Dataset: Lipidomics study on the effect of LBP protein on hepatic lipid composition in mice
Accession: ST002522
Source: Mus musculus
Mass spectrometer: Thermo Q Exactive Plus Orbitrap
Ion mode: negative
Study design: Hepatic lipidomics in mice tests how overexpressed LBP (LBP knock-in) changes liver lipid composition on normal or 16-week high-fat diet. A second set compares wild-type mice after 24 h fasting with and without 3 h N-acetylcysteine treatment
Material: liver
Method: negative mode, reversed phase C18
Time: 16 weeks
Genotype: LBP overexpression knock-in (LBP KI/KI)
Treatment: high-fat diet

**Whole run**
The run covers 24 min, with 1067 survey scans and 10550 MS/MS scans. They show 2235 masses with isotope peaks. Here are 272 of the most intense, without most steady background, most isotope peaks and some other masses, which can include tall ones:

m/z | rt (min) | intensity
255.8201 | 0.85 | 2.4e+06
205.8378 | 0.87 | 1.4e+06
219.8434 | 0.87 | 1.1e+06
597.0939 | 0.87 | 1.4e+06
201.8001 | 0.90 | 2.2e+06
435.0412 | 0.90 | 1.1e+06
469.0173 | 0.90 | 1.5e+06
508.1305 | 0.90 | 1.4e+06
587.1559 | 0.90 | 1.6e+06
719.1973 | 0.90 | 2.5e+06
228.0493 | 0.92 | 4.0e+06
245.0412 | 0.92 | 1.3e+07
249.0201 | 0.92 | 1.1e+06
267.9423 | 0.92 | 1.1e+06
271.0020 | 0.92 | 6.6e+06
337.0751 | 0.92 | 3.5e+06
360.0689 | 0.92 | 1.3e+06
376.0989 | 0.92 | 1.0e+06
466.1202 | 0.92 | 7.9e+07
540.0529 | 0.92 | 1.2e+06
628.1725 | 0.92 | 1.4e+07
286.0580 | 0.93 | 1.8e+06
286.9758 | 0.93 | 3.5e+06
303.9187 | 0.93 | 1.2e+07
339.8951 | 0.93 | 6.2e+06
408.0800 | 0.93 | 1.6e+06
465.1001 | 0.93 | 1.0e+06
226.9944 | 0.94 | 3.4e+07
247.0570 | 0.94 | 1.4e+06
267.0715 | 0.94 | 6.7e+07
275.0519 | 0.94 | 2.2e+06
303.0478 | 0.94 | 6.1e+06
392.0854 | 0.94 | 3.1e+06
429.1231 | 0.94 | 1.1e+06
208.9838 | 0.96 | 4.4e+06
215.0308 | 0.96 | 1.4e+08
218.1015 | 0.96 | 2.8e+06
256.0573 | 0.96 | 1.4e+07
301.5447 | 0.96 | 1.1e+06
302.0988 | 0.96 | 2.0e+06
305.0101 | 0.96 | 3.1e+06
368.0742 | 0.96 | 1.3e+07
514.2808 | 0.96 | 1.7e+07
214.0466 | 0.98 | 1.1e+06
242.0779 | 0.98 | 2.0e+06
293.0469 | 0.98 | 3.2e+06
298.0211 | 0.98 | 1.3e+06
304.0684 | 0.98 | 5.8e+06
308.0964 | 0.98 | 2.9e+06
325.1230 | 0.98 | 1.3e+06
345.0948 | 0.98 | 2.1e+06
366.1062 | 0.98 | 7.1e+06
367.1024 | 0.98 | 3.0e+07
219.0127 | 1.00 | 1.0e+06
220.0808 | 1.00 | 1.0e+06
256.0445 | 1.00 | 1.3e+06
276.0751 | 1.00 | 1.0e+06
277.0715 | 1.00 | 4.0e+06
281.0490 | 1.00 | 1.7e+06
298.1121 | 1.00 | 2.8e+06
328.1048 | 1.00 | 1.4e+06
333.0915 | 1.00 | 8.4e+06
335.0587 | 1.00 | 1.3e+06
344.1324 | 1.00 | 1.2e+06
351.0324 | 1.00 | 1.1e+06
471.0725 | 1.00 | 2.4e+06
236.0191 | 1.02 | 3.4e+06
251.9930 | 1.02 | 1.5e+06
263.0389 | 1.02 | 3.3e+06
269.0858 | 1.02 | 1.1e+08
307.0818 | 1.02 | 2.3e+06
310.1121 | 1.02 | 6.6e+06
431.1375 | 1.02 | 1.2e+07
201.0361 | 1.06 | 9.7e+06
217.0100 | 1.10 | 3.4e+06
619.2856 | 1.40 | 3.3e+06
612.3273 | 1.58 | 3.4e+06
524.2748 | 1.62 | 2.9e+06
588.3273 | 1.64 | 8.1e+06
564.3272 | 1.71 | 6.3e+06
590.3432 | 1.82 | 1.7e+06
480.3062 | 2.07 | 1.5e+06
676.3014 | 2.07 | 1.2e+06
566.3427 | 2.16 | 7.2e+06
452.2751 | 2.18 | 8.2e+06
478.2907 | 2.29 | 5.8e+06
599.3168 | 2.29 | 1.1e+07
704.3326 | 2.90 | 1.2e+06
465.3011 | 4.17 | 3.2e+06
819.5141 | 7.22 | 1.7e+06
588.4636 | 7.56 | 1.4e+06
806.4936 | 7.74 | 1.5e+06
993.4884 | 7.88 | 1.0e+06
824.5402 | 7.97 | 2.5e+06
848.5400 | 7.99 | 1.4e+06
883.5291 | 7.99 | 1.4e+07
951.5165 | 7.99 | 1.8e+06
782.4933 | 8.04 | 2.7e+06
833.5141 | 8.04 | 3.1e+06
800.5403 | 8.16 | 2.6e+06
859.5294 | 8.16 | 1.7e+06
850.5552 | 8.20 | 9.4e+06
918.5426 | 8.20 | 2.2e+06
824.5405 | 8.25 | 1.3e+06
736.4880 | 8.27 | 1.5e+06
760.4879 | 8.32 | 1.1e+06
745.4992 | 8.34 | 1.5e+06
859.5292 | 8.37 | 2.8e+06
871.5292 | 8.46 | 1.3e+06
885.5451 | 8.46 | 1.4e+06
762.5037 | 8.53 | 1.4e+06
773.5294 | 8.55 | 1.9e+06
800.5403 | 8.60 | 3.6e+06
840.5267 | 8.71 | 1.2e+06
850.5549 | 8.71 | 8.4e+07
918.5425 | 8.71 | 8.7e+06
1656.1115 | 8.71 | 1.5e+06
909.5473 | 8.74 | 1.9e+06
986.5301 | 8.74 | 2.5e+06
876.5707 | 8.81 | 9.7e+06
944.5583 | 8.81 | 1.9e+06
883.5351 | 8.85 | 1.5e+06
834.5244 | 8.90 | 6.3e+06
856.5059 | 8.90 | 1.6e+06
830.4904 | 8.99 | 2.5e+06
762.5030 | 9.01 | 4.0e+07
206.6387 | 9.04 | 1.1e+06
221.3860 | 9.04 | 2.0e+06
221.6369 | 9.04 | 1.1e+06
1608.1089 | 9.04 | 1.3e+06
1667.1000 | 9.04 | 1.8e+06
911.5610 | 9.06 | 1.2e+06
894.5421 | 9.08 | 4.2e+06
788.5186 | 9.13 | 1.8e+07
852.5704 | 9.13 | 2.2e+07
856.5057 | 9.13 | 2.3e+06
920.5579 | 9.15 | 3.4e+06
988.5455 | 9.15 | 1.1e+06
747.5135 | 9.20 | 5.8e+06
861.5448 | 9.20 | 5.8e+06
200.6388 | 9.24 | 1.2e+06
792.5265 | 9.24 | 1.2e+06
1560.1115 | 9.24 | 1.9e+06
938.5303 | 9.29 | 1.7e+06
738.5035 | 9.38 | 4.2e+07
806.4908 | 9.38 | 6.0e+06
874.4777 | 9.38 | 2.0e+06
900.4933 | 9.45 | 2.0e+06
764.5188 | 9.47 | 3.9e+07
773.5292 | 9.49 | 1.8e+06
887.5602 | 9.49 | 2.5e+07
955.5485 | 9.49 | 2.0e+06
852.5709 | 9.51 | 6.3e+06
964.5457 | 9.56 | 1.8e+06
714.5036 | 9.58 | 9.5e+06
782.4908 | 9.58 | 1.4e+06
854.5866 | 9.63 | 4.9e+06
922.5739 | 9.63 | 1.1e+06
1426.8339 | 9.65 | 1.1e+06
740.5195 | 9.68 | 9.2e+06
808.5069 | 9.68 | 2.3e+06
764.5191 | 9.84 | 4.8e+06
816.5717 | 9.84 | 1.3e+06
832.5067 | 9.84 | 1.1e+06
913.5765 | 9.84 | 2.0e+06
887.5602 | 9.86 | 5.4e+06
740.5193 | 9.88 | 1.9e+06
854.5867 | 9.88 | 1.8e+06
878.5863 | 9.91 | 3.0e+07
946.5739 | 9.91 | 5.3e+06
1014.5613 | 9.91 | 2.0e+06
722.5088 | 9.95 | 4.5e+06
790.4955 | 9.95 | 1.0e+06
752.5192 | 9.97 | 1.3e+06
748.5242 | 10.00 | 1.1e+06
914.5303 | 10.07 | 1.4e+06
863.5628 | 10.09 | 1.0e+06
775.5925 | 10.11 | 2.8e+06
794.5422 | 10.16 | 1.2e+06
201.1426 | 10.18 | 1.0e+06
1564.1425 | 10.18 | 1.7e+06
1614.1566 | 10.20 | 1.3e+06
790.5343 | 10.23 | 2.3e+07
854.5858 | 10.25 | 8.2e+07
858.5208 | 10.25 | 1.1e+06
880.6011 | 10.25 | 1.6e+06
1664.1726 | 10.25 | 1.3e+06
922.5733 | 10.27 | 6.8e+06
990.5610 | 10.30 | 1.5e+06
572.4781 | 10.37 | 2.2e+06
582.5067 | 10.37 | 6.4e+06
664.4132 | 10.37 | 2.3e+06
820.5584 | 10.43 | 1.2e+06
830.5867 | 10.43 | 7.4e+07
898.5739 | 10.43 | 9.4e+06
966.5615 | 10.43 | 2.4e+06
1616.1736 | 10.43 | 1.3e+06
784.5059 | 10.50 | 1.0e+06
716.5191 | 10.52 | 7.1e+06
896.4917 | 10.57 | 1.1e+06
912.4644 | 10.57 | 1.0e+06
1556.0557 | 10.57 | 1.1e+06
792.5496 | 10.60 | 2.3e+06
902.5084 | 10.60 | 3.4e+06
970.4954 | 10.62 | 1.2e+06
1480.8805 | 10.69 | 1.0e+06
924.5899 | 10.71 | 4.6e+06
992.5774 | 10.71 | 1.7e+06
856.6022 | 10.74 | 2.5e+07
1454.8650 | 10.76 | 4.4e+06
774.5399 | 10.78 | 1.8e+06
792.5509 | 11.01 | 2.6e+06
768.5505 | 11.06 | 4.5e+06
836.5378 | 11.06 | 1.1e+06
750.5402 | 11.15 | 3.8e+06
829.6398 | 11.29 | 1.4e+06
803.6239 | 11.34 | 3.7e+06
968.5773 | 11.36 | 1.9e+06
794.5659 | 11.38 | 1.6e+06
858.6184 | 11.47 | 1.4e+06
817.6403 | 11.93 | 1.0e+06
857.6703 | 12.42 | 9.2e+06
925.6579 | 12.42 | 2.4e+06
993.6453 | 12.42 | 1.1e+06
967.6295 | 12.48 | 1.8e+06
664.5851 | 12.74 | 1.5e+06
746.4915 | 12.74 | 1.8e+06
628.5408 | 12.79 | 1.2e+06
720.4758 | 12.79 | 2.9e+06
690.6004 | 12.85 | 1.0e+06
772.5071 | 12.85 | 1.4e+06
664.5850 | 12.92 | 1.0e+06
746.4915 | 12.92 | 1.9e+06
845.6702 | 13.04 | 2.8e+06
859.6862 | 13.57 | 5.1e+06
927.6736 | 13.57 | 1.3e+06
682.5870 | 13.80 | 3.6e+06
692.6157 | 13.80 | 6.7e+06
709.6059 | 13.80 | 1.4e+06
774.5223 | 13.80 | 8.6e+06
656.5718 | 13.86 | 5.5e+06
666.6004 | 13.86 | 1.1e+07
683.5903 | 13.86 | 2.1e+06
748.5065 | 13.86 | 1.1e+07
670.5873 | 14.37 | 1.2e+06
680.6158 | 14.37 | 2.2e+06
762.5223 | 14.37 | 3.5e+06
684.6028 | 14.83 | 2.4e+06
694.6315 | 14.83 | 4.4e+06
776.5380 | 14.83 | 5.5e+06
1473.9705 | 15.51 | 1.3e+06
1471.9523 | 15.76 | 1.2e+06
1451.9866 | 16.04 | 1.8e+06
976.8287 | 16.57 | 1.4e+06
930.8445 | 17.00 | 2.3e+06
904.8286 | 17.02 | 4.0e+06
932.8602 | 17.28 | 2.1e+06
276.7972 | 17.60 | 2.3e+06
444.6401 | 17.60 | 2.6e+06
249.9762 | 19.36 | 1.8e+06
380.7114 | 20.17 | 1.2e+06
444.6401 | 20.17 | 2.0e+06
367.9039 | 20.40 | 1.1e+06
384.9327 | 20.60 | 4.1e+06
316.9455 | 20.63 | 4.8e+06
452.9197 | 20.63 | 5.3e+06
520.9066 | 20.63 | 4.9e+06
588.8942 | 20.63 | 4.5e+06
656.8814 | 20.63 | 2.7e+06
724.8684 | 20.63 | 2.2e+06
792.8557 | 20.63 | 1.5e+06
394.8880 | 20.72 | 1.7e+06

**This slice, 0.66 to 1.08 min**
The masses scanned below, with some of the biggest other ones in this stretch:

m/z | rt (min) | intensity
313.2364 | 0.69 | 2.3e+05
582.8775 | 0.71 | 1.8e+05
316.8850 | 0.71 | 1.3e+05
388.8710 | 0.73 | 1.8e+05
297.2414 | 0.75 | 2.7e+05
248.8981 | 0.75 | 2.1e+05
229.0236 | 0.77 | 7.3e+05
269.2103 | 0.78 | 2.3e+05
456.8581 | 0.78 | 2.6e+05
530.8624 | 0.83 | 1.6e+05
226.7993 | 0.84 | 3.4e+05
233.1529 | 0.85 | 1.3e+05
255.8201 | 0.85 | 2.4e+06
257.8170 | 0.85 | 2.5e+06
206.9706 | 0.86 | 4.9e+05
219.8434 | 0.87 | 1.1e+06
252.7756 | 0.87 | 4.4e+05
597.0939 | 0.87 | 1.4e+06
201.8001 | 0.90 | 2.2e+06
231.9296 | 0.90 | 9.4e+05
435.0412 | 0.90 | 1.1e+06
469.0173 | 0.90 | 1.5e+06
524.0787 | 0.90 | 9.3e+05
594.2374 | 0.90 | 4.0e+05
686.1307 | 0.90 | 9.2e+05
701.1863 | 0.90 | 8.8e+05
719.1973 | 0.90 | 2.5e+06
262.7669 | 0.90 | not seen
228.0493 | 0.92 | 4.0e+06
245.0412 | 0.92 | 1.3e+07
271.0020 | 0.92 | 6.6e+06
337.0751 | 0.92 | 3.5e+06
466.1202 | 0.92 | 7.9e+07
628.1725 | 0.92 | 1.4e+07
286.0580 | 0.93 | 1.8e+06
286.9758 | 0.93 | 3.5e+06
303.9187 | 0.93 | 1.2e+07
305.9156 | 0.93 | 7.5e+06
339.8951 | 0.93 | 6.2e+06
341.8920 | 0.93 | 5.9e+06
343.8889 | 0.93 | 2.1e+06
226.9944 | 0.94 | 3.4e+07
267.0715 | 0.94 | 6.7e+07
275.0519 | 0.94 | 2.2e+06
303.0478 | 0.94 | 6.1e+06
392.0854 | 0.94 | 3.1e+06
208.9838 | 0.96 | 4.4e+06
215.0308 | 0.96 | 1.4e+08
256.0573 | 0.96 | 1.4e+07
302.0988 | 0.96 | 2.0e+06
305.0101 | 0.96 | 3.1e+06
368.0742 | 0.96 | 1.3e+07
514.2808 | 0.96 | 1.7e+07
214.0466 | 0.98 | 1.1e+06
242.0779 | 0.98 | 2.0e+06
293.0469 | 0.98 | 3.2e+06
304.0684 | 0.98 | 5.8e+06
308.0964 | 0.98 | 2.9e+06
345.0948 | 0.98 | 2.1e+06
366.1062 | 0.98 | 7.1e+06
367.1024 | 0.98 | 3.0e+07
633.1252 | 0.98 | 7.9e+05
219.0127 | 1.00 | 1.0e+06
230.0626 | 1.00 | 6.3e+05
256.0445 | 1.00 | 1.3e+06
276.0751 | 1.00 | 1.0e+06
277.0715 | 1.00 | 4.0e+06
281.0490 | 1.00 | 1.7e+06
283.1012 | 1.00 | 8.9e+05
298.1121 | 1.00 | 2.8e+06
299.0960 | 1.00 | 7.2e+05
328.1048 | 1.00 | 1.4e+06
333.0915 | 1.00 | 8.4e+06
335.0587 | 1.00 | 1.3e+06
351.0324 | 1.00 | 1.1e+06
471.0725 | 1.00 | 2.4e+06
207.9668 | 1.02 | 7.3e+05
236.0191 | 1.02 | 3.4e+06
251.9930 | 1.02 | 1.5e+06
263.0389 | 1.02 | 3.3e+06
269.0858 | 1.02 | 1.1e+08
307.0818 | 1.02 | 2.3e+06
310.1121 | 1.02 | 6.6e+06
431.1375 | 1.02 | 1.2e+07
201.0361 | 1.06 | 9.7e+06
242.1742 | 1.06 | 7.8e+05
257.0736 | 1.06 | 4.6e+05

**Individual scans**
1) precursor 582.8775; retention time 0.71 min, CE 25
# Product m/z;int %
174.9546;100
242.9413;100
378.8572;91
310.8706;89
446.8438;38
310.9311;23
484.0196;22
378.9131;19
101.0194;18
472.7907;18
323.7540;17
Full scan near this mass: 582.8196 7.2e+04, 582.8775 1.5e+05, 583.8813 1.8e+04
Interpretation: Likely inorganic or metal-containing ion. Confidence 0.80.

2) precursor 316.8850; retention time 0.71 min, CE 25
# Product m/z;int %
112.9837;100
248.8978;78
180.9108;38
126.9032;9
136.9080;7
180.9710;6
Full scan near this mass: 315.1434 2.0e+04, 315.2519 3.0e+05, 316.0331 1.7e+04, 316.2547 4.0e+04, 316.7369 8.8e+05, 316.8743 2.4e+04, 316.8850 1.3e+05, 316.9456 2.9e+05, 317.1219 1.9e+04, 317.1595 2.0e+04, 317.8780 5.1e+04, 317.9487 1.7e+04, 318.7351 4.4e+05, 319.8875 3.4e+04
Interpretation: Likely inorganic or metal-containing ion. Confidence 0.80. The spectrum may be mixed.

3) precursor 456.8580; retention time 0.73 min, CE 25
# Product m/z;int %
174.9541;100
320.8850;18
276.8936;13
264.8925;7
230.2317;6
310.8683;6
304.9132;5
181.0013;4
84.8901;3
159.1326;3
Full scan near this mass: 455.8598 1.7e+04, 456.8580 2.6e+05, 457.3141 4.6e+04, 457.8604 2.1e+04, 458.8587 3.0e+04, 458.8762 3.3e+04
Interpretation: Likely inorganic or metal-containing ion. Confidence 0.80.

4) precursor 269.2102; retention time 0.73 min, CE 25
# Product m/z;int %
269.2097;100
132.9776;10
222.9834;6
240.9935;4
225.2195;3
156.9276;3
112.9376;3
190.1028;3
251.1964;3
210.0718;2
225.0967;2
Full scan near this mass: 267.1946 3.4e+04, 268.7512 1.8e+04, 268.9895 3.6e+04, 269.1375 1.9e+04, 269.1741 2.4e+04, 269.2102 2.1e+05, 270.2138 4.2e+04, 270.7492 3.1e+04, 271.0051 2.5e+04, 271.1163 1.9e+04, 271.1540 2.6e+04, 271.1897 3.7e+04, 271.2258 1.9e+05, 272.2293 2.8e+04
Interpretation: Ion formula probably C16H29O3-. A better scan would help confirm this.

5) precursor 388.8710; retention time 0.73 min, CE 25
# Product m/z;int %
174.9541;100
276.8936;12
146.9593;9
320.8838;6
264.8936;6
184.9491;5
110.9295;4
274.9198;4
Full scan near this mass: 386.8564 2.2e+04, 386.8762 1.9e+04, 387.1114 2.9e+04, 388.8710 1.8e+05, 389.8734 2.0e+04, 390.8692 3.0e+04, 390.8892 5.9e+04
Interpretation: Likely inorganic or metal-containing ion. Confidence 0.80.

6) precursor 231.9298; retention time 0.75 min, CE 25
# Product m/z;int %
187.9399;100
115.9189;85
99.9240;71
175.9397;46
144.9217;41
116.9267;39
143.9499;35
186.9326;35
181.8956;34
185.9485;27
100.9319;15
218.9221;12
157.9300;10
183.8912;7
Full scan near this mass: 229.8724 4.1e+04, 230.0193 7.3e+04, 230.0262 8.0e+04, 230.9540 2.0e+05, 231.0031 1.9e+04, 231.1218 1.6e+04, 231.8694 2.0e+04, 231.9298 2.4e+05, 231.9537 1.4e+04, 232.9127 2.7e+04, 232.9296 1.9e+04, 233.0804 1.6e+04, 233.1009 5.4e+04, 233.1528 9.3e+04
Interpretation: Likely inorganic or metal-containing ion. Confidence 0.80.

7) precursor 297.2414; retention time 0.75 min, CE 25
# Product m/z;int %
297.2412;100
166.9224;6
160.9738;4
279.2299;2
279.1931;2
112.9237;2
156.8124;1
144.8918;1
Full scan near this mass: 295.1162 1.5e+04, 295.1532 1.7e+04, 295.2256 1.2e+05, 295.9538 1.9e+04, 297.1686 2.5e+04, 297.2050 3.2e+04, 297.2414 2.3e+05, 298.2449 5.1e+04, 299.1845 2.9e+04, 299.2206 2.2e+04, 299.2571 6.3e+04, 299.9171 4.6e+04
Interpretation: Ion formula probably C18H33O3-. A better scan would help confirm this.

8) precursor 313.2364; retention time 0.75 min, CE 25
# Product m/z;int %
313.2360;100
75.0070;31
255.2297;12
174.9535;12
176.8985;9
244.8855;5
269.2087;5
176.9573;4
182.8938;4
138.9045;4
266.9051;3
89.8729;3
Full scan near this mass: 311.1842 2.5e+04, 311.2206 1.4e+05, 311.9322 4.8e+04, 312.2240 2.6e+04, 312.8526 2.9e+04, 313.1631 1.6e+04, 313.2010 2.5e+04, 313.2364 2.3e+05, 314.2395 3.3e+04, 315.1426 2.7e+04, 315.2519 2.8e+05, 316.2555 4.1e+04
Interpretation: Ion formula probably C18H33O4-. A better scan would help confirm this.

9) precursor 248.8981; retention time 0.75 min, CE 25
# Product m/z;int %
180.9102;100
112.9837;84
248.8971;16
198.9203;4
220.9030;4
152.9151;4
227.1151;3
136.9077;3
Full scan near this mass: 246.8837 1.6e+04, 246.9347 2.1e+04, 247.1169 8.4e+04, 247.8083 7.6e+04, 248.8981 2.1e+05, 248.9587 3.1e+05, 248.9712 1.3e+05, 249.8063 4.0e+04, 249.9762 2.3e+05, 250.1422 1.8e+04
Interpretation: Likely inorganic or metal-containing ion. Confidence 0.80. The spectrum may be mixed.

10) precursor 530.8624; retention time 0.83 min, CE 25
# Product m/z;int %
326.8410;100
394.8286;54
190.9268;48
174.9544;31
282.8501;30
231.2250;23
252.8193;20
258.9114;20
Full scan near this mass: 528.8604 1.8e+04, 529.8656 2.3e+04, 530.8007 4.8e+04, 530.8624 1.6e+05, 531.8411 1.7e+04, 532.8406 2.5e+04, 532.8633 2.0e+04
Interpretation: Likely inorganic or metal-containing ion. Confidence 0.80.

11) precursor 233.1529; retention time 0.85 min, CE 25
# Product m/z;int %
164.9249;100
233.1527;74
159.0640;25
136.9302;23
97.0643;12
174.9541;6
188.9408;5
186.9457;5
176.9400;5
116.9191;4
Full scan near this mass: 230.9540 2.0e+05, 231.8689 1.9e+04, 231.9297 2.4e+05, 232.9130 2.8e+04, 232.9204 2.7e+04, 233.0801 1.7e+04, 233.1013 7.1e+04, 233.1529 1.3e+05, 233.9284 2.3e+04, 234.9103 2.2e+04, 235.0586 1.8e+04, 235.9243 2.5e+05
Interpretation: Ion formula probably C15H21O2-. Another ion of the same compound would help confirm this. Some main peaks are unassigned, so the spectrum may be mixed. The spectrum may be mixed.

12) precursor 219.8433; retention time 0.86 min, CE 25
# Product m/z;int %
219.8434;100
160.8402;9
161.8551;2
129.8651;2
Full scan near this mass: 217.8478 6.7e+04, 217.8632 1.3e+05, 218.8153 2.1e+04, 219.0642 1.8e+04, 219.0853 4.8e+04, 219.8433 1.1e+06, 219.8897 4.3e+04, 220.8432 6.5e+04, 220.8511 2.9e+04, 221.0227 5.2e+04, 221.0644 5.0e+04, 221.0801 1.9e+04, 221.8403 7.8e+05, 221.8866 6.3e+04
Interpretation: Likely inorganic or metal-containing ion. A better scan would help confirm this. Confidence 0.73.

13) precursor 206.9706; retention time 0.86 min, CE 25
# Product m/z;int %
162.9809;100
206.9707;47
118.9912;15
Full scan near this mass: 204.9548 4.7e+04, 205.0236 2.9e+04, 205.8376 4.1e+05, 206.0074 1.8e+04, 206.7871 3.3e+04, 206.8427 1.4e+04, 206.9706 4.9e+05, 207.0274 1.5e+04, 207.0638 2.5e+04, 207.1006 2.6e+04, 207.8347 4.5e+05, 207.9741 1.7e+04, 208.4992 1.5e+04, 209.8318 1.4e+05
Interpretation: Likely inorganic or metal-containing ion. A better scan would help confirm this. Confidence 0.78.

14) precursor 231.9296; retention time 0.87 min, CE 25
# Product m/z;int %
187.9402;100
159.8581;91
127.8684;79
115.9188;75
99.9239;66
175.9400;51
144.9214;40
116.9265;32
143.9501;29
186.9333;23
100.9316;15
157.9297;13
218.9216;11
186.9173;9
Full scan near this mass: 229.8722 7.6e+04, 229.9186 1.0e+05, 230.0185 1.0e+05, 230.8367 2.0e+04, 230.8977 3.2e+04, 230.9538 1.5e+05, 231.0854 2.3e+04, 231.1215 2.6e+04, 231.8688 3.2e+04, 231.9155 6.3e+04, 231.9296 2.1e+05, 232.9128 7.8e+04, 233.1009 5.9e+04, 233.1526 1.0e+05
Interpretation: Likely inorganic or metal-containing ion. Confidence 0.80.

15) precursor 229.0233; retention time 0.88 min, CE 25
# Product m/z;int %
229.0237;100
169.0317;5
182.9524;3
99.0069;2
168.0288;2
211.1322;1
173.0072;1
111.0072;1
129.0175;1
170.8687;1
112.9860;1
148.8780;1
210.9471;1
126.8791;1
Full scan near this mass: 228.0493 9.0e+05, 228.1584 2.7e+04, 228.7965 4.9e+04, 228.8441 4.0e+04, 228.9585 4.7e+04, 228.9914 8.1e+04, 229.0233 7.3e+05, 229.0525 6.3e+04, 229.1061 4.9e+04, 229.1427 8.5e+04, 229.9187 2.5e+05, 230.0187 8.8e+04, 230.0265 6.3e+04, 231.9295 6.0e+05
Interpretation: Likely inorganic or metal-containing ion. Confidence 0.80.

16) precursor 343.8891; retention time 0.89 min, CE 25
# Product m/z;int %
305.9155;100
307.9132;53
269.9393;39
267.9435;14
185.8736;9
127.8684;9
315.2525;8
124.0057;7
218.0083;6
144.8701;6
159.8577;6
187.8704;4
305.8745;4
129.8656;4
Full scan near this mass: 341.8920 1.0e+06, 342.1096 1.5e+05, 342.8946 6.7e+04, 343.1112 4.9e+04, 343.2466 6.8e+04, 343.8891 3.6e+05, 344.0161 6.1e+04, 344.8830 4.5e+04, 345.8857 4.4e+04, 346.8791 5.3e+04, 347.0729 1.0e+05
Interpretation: Likely inorganic or metal-containing ion. Confidence 0.80.

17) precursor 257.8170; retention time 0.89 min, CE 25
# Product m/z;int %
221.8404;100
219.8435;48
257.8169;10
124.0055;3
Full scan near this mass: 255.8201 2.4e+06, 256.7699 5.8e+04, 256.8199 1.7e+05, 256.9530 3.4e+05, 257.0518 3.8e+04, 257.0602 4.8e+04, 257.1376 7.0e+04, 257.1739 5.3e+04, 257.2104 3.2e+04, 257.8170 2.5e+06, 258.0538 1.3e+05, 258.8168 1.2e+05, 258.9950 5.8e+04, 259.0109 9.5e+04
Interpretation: Likely inorganic or metal-containing ion. A better scan would help confirm this. Confidence 0.78.

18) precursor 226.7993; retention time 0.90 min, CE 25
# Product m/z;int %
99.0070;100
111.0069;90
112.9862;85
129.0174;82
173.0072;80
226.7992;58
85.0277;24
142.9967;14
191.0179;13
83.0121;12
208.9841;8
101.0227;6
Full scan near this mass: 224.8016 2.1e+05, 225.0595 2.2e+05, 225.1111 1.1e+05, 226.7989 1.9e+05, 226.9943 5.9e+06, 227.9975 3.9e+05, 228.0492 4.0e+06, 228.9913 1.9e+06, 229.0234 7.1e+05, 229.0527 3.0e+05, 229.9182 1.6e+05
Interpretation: Likely inorganic or metal-containing ion. A better scan would help confirm this. Confidence 0.78. The spectrum may be mixed.

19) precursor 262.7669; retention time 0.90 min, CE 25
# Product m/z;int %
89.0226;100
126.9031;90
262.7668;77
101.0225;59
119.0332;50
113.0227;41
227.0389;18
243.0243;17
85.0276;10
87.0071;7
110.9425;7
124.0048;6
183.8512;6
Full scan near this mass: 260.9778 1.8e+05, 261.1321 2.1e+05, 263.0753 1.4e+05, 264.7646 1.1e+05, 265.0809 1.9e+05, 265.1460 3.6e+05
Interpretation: Likely inorganic or metal-containing ion. A better scan would help confirm this. Confidence 0.78.

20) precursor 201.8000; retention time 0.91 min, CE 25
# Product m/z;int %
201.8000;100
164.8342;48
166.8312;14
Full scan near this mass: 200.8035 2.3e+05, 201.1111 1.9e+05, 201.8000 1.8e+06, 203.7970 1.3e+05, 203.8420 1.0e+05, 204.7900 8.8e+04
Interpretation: Likely inorganic or metal-containing ion. Confidence 0.80.

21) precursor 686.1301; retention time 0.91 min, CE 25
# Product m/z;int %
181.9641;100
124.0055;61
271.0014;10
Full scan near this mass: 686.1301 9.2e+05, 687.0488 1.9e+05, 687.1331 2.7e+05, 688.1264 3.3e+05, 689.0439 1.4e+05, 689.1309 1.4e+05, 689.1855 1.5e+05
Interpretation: Not annotated.

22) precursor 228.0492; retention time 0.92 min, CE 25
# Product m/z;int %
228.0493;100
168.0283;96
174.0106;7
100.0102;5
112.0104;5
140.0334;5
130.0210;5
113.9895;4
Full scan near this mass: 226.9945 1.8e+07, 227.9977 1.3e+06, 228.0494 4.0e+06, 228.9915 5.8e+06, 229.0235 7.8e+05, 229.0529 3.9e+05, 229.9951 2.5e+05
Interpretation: Ion formula C9H10NO6-; adduct and structure open. A better scan would help confirm this. Confidence 0.93.
Peak formulas, by exact mass:
m/z 228.0493 C9H10NO6- (precursor)
m/z 168.0283 C7H6NO4- (loss of C2H4O2)
m/z 140.0334 C6H6NO3- (loss of C3H4O3)

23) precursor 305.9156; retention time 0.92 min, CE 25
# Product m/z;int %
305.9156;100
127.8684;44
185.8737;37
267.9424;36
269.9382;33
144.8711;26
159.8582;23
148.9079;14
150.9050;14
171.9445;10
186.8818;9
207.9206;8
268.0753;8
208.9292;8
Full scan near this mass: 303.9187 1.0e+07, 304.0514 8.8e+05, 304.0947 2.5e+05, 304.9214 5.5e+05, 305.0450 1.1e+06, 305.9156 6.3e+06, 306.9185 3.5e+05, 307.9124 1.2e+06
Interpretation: Likely inorganic or metal-containing ion. Confidence 0.80.

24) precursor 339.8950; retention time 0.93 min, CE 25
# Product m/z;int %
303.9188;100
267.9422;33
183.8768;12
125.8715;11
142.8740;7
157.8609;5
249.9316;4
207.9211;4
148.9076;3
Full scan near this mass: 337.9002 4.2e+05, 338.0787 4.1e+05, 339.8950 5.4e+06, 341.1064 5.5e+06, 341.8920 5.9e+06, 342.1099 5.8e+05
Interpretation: Likely inorganic or metal-containing ion. Confidence 0.80.

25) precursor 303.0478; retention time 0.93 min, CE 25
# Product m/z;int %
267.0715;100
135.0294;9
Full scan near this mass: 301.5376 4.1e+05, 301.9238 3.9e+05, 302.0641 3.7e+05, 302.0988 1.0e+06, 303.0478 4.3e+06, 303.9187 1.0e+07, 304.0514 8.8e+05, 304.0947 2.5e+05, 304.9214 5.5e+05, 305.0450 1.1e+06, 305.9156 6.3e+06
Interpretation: [M+Cl]- of C10H12N4O5, probably Inosine, O=c1nc[nH]c2c1ncn2C1OC(CO)C(O)C1O. Confidence 0.74. Class: Purine nucleosides.
Chance of each structure for C10H12N4O5 [M+Cl]-:
0.74 Inosine, O=c1nc[nH]c2c1ncn2C1OC(CO)C(O)C1O
0.12 Allopurinol riboside, OCC1OC(n2ncc3c(O)ncnc32)C(O)C1O
0.14 other
Peak formulas, by exact mass:
m/z 267.0715 C10H11N4O5- (loss of HCl)

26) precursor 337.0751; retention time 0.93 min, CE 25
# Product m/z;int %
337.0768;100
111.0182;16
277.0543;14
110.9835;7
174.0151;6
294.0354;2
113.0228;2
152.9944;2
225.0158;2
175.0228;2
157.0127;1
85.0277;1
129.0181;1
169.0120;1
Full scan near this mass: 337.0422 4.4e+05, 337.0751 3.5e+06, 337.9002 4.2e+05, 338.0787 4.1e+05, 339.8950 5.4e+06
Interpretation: Ion formula C12H17O11-; adduct and structure open.

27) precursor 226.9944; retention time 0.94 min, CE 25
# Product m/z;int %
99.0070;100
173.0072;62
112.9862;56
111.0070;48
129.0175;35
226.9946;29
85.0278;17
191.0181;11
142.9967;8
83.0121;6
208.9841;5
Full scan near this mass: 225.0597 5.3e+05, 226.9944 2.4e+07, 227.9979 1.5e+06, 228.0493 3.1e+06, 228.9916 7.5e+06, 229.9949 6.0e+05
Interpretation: Neutral losses: HCl to 191.0181, H3PO4 to 129.0175.

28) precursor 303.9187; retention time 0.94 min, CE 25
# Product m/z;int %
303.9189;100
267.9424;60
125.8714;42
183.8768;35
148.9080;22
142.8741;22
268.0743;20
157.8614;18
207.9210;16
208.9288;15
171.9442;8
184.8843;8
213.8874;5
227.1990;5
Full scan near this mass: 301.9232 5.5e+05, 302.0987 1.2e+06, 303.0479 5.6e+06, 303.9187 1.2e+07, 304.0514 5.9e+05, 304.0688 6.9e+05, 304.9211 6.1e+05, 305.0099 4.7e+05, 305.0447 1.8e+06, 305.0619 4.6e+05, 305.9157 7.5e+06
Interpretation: Likely inorganic or metal-containing ion. Confidence 0.80.

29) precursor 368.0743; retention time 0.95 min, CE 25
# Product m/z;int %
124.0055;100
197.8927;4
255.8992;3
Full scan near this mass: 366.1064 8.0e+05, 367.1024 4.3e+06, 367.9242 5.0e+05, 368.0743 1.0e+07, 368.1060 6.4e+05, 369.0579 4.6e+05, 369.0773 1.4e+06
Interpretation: Unknown.

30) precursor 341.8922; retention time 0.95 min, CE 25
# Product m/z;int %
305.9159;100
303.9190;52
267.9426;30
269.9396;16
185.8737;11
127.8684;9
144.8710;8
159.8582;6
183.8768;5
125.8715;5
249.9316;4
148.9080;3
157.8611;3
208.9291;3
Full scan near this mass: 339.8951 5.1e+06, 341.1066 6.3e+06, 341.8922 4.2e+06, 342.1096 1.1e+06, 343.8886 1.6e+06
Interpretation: Likely inorganic or metal-containing ion. Confidence 0.80.

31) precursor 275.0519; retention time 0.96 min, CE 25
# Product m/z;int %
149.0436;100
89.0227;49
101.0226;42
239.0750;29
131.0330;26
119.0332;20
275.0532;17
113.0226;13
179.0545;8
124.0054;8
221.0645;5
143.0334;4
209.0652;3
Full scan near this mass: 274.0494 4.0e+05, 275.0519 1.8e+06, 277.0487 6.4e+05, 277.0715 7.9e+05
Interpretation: Ion formula probably C8H16ClO8-. Confidence 0.52.
Chance of each structure for C8H16O8 [M+Cl]-:
0.30 OCC(O)C(O)C1OC(O)(CO)C(O)C1O
0.04 OCC(O)C1OC(O)C(O)(CO)C(O)C1O
0.03 glycero-galacto-Octulose, OCC(O)C1OC(O)(CO)C(O)C(O)C1O
0.63 other
Peak formulas, by exact mass:
m/z 275.0532 C8H16ClO8- (precursor)
m/z 239.0750 C8H15O8- (loss of HCl)
m/z 221.0645 C8H13O7-
m/z 179.0545 C6H11O6- (loss of C2H5ClO2)
m/z 149.0436 C5H9O5- (loss of C3H7ClO3)
m/z 131.0330 C5H7O4-
m/z 119.0332 C4H7O4- (loss of C4H9ClO4)
m/z 113.0226 C5H5O3-

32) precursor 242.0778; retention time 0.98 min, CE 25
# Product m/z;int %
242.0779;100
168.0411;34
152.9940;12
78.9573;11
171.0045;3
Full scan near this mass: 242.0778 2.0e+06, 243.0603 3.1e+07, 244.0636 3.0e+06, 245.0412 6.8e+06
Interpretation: Ion formula C7H17NO6P-; adduct and structure open. Confidence 1.00.
Peak formulas, by exact mass:
m/z 242.0779 C7H17NO6P- (precursor)
m/z 171.0045 C3H8O6P- (loss of C4H9N)
m/z 168.0411 C4H11NO4P- (loss of C3H6O2)
m/z 152.9940 C3H6O5P- (loss of C4H11NO)

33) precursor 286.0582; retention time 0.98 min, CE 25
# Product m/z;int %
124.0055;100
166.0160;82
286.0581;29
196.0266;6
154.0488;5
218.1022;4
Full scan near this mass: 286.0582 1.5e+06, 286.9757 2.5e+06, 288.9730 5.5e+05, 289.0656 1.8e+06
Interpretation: Neutral losses: C6H10O5 to 124.0055. Formula candidates: C10H13N3O5P- 0.29.

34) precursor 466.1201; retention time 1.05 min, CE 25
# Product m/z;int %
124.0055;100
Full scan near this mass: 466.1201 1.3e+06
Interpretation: Formula candidates: C16H25N3O11P- 0.28.

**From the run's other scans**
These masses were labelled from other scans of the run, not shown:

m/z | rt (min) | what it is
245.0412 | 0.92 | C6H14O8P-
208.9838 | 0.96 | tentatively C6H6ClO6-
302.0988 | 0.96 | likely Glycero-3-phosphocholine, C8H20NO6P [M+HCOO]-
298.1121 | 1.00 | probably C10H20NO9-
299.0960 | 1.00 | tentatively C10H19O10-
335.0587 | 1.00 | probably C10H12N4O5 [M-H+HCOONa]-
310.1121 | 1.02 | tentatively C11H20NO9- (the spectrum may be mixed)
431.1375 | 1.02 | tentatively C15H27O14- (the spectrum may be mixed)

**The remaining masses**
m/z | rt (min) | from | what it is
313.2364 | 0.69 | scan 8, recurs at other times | tentatively C18H33O4- (perhaps background, or a peak's tail)
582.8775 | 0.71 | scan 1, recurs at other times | probably an inorganic or metal-containing ion (perhaps background, or a peak's tail)
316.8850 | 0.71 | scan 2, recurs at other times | probably an inorganic or metal-containing ion (perhaps background, or a peak's tail)
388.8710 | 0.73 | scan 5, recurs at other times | probably an inorganic or metal-containing ion (perhaps background, or a peak's tail)
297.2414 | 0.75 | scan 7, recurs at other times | tentatively C18H33O3- (perhaps background, or a peak's tail)
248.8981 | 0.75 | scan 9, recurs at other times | probably an inorganic or metal-containing ion (perhaps background, or a peak's tail)
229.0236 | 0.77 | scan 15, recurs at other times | probably an inorganic or metal-containing ion (perhaps background, or a peak's tail)
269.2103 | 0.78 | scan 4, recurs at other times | tentatively C16H29O3- (perhaps background, or a peak's tail)
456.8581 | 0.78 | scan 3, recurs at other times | probably an inorganic or metal-containing ion (perhaps background, or a peak's tail)
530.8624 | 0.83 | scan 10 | probably an inorganic or metal-containing ion
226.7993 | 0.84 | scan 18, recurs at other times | probably an inorganic or metal-containing ion (perhaps background, or a peak's tail)
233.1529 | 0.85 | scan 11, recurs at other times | tentatively C15H21O2- (the spectrum may be mixed) (perhaps background, or a peak's tail)
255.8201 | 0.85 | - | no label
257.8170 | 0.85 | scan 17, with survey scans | probably an isotope peak of 255.8201
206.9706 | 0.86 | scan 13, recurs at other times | probably an inorganic or metal-containing ion (perhaps background, or a peak's tail)
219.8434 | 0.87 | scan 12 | probably an inorganic or metal-containing ion
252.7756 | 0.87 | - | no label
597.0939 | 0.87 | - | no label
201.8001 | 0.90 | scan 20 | probably an inorganic or metal-containing ion
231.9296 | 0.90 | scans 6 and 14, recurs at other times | probably an inorganic or metal-containing ion (perhaps background, or a peak's tail)
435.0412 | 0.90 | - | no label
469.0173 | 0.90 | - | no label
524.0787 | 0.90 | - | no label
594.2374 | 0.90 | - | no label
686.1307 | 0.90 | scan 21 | no label
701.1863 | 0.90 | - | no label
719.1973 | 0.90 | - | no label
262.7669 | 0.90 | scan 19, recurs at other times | probably an inorganic or metal-containing ion (not in the survey scan, so doubtful) (perhaps background, or a peak's tail)
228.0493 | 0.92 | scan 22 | probably C9H10NO6-
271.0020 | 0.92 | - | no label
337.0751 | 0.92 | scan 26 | probably C12H17O11-
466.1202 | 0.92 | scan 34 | no label
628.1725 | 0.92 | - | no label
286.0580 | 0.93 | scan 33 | no label
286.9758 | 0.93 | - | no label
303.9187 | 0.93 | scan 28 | probably an inorganic or metal-containing ion
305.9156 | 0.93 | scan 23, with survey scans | probably an isotope peak of 303.9187
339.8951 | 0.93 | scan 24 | probably an inorganic or metal-containing ion
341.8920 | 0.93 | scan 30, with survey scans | probably an isotope peak of 339.8951
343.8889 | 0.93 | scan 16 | probably an inorganic or metal-containing ion
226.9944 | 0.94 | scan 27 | no label
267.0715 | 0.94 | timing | probably [M-H]- of the molecule that gives 303.0478 (likely Inosine)
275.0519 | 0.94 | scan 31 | tentatively C8H16ClO8-
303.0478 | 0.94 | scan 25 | likely Inosine, C10H12N4O5 [M+Cl]-
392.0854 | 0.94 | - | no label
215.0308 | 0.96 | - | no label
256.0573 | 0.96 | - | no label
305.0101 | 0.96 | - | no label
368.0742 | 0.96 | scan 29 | no label
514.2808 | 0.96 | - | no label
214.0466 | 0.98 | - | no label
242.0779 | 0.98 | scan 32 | C7H17NO6P-
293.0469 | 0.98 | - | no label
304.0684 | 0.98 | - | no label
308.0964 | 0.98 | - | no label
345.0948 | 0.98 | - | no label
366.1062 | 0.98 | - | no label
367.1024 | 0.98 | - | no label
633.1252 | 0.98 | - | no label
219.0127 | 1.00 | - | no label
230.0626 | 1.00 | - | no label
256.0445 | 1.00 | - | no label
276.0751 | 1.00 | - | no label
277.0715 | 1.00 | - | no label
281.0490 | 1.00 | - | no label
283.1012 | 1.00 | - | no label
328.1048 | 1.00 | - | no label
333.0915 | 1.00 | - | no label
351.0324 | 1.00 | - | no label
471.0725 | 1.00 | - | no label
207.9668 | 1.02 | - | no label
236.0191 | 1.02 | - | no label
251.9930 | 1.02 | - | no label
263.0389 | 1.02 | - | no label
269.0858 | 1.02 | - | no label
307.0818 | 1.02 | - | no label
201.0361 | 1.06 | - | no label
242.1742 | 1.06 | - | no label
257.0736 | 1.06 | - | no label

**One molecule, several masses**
- At 0.94 min, 2 masses probably come from one molecule, likely Inosine (C10H12N4O5): 303.0478 [M+Cl]- and 267.0715 [M-H]-.